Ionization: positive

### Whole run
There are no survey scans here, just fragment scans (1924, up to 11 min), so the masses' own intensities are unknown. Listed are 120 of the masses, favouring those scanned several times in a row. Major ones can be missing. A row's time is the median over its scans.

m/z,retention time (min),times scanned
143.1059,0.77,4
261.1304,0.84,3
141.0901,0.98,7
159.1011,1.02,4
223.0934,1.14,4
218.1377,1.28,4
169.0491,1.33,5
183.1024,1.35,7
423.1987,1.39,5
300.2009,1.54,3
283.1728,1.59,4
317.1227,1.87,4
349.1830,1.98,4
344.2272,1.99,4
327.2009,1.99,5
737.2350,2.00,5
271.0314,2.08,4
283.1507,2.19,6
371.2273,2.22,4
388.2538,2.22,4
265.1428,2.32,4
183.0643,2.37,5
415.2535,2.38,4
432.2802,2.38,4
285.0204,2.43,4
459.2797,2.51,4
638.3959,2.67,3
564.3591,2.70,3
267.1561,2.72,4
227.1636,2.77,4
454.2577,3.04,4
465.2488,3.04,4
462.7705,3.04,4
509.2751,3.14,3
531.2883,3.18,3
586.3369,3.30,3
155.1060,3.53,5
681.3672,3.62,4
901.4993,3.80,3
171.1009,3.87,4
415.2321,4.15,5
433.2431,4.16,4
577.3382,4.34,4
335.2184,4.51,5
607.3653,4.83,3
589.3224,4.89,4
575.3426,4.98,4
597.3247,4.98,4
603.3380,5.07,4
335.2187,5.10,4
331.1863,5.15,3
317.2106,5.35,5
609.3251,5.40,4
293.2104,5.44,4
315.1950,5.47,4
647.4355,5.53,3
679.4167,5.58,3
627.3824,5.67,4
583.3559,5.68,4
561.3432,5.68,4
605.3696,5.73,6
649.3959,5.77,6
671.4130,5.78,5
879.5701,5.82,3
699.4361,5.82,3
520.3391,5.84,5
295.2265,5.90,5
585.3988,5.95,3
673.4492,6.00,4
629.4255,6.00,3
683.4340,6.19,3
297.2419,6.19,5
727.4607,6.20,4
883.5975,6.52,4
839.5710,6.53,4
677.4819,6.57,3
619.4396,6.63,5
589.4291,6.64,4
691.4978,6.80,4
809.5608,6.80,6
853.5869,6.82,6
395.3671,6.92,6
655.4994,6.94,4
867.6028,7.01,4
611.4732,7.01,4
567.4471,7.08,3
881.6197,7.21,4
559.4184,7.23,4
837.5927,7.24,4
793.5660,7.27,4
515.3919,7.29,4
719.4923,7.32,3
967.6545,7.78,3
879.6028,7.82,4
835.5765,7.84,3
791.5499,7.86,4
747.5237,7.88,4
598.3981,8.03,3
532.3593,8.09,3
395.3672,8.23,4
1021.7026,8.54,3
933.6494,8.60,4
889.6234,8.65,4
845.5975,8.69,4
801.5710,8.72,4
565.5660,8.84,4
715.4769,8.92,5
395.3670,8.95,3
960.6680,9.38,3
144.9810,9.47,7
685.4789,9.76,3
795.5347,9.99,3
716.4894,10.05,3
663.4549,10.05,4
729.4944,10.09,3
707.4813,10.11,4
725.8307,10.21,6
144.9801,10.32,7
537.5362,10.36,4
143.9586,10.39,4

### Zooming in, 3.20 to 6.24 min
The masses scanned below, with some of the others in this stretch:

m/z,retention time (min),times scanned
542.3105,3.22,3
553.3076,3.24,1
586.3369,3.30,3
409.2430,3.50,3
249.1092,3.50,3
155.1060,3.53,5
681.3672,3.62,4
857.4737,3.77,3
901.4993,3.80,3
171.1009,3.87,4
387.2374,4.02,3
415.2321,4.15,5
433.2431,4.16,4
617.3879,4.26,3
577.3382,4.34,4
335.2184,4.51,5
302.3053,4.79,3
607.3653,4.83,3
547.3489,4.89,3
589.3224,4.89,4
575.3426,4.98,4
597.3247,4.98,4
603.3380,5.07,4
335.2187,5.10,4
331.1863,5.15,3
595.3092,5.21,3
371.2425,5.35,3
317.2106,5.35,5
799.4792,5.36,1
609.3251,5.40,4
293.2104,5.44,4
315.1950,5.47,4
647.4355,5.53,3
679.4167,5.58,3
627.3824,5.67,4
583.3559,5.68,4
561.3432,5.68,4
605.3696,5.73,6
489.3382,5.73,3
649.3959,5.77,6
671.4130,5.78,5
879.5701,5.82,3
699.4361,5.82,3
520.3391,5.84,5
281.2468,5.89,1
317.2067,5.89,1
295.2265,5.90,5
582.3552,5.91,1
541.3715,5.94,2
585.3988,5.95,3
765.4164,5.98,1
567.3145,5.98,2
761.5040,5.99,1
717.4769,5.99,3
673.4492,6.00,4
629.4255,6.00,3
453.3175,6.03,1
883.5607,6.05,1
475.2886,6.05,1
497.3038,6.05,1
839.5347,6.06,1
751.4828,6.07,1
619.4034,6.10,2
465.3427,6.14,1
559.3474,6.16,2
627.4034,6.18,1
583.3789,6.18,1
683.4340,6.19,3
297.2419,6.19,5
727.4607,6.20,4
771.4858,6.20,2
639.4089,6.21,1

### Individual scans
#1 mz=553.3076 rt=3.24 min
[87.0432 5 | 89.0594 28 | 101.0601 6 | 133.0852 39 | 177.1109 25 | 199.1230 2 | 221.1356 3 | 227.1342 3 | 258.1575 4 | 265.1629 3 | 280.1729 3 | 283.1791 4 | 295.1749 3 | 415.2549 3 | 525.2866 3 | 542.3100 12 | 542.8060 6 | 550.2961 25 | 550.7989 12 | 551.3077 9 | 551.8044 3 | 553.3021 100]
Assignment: Low-mass fragments fit 101.0601 C5H9O2+, 89.0594 C4H9O2+, 87.0432 C4H7O2+. Possible markers: 89.0594 (polyethylene glycol unit).

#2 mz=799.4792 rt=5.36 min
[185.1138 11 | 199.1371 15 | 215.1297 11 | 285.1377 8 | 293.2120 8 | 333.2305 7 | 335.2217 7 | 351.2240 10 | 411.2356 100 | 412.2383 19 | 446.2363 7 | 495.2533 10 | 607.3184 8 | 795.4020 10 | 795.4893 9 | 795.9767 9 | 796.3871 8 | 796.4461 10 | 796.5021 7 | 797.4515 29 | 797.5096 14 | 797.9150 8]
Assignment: Ion formula probably C40H72NaO14+.
Assigned peaks:
  185.1138 C8H18NaO3+
  335.2217 C20H31O4+
  495.2533 C24H40NaO9+

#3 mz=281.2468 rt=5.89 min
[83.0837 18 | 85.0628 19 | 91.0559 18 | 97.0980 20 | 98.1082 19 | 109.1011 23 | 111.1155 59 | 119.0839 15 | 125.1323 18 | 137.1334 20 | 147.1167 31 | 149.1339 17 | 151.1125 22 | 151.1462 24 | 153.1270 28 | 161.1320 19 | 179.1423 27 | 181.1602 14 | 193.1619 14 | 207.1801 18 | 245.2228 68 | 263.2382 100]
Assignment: The ion is C18H33O2+.

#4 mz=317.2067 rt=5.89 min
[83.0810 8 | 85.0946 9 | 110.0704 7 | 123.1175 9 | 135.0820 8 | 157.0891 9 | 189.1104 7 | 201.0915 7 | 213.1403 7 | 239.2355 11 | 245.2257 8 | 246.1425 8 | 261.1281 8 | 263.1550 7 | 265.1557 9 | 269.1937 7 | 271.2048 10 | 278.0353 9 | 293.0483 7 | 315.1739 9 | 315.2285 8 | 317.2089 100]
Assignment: Ion formula probably C18H30NaO3+. This scan alone may not settle the call.

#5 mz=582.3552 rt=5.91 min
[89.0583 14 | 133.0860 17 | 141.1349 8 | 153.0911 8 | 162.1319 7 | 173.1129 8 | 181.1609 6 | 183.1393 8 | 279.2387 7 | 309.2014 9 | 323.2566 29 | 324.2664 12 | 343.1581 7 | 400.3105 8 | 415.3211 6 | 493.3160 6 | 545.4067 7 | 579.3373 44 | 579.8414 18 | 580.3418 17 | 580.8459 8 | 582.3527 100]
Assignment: Low-mass fragments fit 153.0911 C9H13O2+, 133.0860 C6H13O3+. Possible markers: 133.0860 (polyethylene glycol unit).

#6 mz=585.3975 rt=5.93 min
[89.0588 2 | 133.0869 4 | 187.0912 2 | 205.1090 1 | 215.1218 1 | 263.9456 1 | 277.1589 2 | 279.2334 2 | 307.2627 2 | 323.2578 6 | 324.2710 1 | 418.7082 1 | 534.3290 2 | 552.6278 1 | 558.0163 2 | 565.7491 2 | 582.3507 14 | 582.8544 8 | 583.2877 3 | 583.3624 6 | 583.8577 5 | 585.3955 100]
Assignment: Low-mass fragments fit 89.0588 C4H9O2+. Possible markers: 89.0588 (polyethylene glycol unit).

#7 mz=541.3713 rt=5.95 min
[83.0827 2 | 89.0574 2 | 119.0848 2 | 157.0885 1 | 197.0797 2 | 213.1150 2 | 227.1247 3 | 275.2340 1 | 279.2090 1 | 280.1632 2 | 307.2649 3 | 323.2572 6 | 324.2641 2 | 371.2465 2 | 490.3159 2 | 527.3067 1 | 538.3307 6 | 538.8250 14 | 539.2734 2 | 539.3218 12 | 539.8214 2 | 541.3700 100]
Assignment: Low-mass fragments fit 119.0848 C9H11+.

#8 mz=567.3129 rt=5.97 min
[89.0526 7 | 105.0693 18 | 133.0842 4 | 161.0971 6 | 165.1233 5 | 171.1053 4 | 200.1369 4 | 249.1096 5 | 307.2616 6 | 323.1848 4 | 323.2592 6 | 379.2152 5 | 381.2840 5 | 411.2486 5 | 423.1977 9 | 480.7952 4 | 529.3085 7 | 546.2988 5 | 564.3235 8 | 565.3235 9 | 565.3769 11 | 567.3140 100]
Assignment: The ion is C28H48NaO10+. This ion alone may not settle the call.

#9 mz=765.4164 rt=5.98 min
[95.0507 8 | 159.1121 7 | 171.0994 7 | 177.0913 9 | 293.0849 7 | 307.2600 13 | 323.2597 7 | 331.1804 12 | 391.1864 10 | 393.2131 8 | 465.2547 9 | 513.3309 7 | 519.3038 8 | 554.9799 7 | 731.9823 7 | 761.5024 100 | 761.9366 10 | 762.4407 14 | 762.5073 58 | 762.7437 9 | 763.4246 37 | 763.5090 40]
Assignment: Ion formula probably C42H62NaO11+. This scan alone may not settle the call. Much of the strong signal is not assigned to this ion.

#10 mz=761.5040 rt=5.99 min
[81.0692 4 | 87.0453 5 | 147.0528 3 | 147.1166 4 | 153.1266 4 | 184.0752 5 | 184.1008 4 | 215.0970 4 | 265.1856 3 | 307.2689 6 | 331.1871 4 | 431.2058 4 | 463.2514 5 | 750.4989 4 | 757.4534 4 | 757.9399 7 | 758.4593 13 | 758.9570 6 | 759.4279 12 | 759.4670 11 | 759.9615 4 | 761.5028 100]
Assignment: Low-mass fragments fit 147.1166 C11H15+, 81.0692 C6H9+.

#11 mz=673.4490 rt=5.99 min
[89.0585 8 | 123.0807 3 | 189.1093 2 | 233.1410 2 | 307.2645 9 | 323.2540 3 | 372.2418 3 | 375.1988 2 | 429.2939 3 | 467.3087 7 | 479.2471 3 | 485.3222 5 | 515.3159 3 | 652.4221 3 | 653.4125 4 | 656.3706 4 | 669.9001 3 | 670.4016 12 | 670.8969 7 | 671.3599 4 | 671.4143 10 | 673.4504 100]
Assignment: Low-mass fragments fit 123.0807 C8H11O+, 89.0585 C4H9O2+. Possible markers: 89.0585 (polyethylene glycol unit).

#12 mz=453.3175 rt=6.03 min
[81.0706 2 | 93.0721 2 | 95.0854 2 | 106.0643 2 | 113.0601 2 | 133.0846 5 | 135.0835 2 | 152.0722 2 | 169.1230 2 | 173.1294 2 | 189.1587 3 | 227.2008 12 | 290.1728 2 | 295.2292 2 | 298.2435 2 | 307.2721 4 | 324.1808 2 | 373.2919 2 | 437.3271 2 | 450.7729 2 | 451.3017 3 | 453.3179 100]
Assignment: Tentatively Sorbitan stearate, CCCCCCCCCCCCCCCCCC(=O)OCC(O)C1OCC(O)C1O or a related isomer (C24H46O6, [M+Na]+).

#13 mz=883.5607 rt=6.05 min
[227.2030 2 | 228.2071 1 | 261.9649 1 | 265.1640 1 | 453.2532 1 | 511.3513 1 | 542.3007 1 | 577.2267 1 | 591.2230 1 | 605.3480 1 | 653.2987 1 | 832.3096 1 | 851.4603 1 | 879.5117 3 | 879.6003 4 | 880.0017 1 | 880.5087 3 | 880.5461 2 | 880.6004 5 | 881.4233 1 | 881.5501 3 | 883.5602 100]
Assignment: Ion formula probably C42H84NaO17+. This ion alone may not settle the call.

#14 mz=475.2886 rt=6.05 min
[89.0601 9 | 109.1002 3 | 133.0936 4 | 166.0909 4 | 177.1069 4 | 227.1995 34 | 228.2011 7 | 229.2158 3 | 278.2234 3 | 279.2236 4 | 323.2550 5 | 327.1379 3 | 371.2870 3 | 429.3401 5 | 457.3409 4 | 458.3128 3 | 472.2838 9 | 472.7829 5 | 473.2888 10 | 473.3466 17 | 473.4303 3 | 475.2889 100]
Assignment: Low-mass fragments fit 109.1002 C8H13+, 89.0601 C4H9O2+. Possible markers: 89.0601 (polyethylene glycol unit).

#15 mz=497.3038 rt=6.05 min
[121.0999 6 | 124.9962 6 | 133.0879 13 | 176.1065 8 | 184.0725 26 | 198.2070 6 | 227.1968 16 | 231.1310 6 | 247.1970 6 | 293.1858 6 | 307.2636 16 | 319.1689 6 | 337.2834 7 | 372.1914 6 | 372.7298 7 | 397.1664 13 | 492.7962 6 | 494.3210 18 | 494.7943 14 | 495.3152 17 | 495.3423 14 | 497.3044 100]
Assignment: Low-mass fragments fit 121.0999 C9H13+.

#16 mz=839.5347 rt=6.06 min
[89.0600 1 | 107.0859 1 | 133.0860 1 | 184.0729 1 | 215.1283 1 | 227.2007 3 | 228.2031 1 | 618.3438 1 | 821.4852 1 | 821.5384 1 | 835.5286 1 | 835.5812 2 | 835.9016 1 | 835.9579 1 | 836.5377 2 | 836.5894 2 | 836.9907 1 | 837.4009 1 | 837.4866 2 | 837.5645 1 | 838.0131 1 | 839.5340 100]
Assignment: Ion formula probably C40H80NaO16+. This ion alone may not settle the call.

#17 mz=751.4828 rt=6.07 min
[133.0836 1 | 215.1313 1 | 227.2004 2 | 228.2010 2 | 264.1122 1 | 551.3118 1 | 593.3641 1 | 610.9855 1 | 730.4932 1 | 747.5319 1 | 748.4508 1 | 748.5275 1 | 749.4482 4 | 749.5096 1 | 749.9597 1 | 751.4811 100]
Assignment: Ion formula probably C36H72NaO14+. This scan alone may not settle the call.

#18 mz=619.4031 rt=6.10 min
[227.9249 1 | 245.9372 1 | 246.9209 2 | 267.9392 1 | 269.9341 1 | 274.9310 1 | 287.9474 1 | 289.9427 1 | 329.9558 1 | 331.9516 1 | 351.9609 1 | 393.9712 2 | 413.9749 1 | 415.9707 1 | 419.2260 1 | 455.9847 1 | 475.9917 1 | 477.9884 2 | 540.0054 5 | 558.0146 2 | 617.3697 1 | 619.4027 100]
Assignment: Ion formula probably C30H60NaO11+. This scan alone may not settle the call.

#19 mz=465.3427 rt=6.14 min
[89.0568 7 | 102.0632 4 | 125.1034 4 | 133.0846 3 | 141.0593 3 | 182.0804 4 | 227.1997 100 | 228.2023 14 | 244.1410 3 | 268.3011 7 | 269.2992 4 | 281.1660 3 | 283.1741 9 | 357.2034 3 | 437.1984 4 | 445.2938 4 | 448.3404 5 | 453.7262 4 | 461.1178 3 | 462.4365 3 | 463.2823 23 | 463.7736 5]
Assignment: Ion C24H49O8+, likely [M+H]+ of C24H48O8; structure open.
Ranked candidates for C24H48O8 [M+H]+:
  0.38 CCCCCCCCCCCC(=O)OCCOCCOCCOCCOCCOCCO
  0.04 C=C(COCCOCCOCCOCCOCCO)OCOCCCCCCCCCC
  0.58 none of these
Assigned peaks:
  227.1997 C14H27O2+
  283.1741 C12H27O7+ loss of C12H22O

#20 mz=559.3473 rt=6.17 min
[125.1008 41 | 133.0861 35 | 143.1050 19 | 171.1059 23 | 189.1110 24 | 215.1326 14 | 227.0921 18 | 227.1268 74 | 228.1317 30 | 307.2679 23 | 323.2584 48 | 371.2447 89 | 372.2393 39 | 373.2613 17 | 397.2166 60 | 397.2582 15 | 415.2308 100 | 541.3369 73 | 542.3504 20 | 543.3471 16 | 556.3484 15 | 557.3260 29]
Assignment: Ion formula probably C29H51O10+. This scan alone may not settle the call.

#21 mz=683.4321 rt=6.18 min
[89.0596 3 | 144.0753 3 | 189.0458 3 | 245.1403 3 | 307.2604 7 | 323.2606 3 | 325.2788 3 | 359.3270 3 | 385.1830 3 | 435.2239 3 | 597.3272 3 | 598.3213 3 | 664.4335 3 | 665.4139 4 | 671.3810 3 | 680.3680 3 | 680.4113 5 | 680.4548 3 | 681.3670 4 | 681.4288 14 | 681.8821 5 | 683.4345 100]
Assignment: Ion formula probably C37H63O11+. This scan alone may not settle the call.

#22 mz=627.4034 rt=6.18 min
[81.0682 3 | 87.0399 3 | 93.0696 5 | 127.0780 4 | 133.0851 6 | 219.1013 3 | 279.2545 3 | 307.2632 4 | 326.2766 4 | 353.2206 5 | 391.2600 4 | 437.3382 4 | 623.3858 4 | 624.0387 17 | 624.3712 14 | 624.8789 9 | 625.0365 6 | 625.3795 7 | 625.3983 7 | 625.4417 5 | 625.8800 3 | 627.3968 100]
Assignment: Low-mass fragments fit 93.0696 C7H9+.

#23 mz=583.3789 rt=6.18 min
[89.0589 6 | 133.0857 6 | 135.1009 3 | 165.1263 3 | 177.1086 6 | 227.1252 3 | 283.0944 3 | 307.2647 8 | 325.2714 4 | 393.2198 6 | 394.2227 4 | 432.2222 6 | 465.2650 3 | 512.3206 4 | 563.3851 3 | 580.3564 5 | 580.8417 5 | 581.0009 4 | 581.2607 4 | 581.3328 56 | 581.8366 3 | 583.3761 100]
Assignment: Low-mass fragments fit 135.1009 C6H15O3+, 133.0857 C6H13O3+, 89.0589 C4H9O2+.

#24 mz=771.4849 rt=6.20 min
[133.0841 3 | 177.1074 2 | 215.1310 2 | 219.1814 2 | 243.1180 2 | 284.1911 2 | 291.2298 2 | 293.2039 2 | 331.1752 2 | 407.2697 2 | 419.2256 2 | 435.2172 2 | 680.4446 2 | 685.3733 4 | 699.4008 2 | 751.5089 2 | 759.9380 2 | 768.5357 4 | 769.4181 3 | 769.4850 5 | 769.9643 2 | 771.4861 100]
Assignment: Ion formula probably C41H71O13+. This scan alone may not settle the call.

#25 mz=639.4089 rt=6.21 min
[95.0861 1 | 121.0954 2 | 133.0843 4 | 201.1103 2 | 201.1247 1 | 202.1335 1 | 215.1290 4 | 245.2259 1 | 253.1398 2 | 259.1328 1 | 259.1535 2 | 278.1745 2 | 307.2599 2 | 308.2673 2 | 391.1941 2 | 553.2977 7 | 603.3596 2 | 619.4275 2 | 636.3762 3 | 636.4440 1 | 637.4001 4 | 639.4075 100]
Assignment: Tentatively Nonoxynol-9, CCCCCCCCCc1ccc(OCCOCCOCCOCCOCCOCCOCCOCCOCCO)cc1 or a related isomer (C33H60O10, [M+Na]+). This scan alone may not settle the call.
Ranked candidates for C33H60O10 [M+Na]+:
  0.22 Nonoxynol-9, CCCCCCCCCc1ccc(OCCOCCOCCOCCOCCOCCOCCOCCOCCO)cc1
  0.78 none of these
Assigned peaks:
  201.1103 C10H17O4+
  201.1247 C12H18NaO+
  202.1335 C14H18O+•
  245.2259 C18H29+
  253.1398 C12H22NaO4+
  259.1328 C16H19O3+
  259.1535 C13H23O5+
  307.2599 C18H36NaO2+
  553.2977 C27H46NaO10+ loss of C6H14

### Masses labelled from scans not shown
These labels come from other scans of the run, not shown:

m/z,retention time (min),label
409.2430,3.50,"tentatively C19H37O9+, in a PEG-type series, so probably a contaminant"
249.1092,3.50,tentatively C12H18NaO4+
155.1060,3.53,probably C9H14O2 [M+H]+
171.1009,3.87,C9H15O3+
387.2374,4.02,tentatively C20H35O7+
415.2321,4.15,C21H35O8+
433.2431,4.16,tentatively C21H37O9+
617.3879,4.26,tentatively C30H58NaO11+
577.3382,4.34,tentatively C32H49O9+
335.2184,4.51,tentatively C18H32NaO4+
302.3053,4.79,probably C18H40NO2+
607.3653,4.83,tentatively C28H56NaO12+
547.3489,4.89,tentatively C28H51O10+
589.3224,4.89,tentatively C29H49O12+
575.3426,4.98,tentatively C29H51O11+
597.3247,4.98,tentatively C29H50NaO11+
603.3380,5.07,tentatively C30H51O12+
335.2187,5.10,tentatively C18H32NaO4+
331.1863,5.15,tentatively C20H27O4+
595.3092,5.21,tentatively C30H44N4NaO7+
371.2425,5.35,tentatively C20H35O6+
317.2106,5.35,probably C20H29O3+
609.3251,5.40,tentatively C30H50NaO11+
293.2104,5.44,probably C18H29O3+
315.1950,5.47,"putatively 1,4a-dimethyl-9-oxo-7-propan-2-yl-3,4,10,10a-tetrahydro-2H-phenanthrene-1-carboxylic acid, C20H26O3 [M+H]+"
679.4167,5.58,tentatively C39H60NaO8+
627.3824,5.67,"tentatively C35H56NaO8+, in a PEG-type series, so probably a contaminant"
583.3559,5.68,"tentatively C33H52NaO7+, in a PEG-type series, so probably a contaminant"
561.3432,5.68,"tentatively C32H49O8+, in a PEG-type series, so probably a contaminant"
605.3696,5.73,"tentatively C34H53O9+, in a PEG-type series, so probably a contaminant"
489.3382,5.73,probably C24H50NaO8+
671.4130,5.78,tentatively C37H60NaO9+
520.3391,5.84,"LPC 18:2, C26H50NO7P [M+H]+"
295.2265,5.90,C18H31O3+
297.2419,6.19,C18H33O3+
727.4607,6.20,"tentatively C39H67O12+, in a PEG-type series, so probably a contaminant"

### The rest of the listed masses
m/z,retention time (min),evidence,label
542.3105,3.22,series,"likely an ethoxylated polymer, one of a series with steps of C2H4O"
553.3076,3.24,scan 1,no label
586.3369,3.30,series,"likely an ethoxylated polymer, one of a series with steps of C2H4O"
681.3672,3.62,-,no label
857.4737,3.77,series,"likely an ethoxylated polymer, one of a series with steps of C2H4O"
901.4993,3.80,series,"likely an ethoxylated polymer, one of a series with steps of C2H4O"
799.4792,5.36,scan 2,tentatively C40H72NaO14+
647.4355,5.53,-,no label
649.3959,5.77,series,"likely an ethoxylated polymer, one of a series with steps of C2H4O"
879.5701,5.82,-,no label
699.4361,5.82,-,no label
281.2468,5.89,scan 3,probably C18H33O2+
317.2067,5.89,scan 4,tentatively C18H30NaO3+
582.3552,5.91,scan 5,no label
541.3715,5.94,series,"likely an ethoxylated polymer, one of a series with steps of C2H4O"
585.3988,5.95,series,"likely an ethoxylated polymer, one of a series with steps of C2H4O"
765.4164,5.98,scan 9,tentatively C42H62NaO11+ (the spectrum may be mixed)
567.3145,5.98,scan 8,probably C28H48NaO10+
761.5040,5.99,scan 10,no label
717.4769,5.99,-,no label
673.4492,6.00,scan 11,no label
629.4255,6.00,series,"likely an ethoxylated polymer, one of a series with steps of C2H4O"
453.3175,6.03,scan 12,"tentatively Sorbitan stearate or an isomer, C24H46O6 [M+Na]+, usually a lab contaminant"
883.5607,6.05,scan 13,tentatively C42H84NaO17+
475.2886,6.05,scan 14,no label
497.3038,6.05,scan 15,no label
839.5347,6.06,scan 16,tentatively C40H80NaO16+
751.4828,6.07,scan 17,tentatively C36H72NaO14+
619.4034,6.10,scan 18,tentatively C30H60NaO11+
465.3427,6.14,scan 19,probably C24H48O8 [M+H]+
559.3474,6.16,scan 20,tentatively C29H51O10+
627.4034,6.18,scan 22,no label
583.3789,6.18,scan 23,no label
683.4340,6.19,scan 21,"tentatively C37H63O11+, in a PEG-type series, so probably a contaminant"
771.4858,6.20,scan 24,"tentatively C41H71O13+, in a PEG-type series, so probably a contaminant"
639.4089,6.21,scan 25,"tentatively Nonoxynol-9 or an isomer, C33H60O10 [M+Na]+, usually a lab contaminant"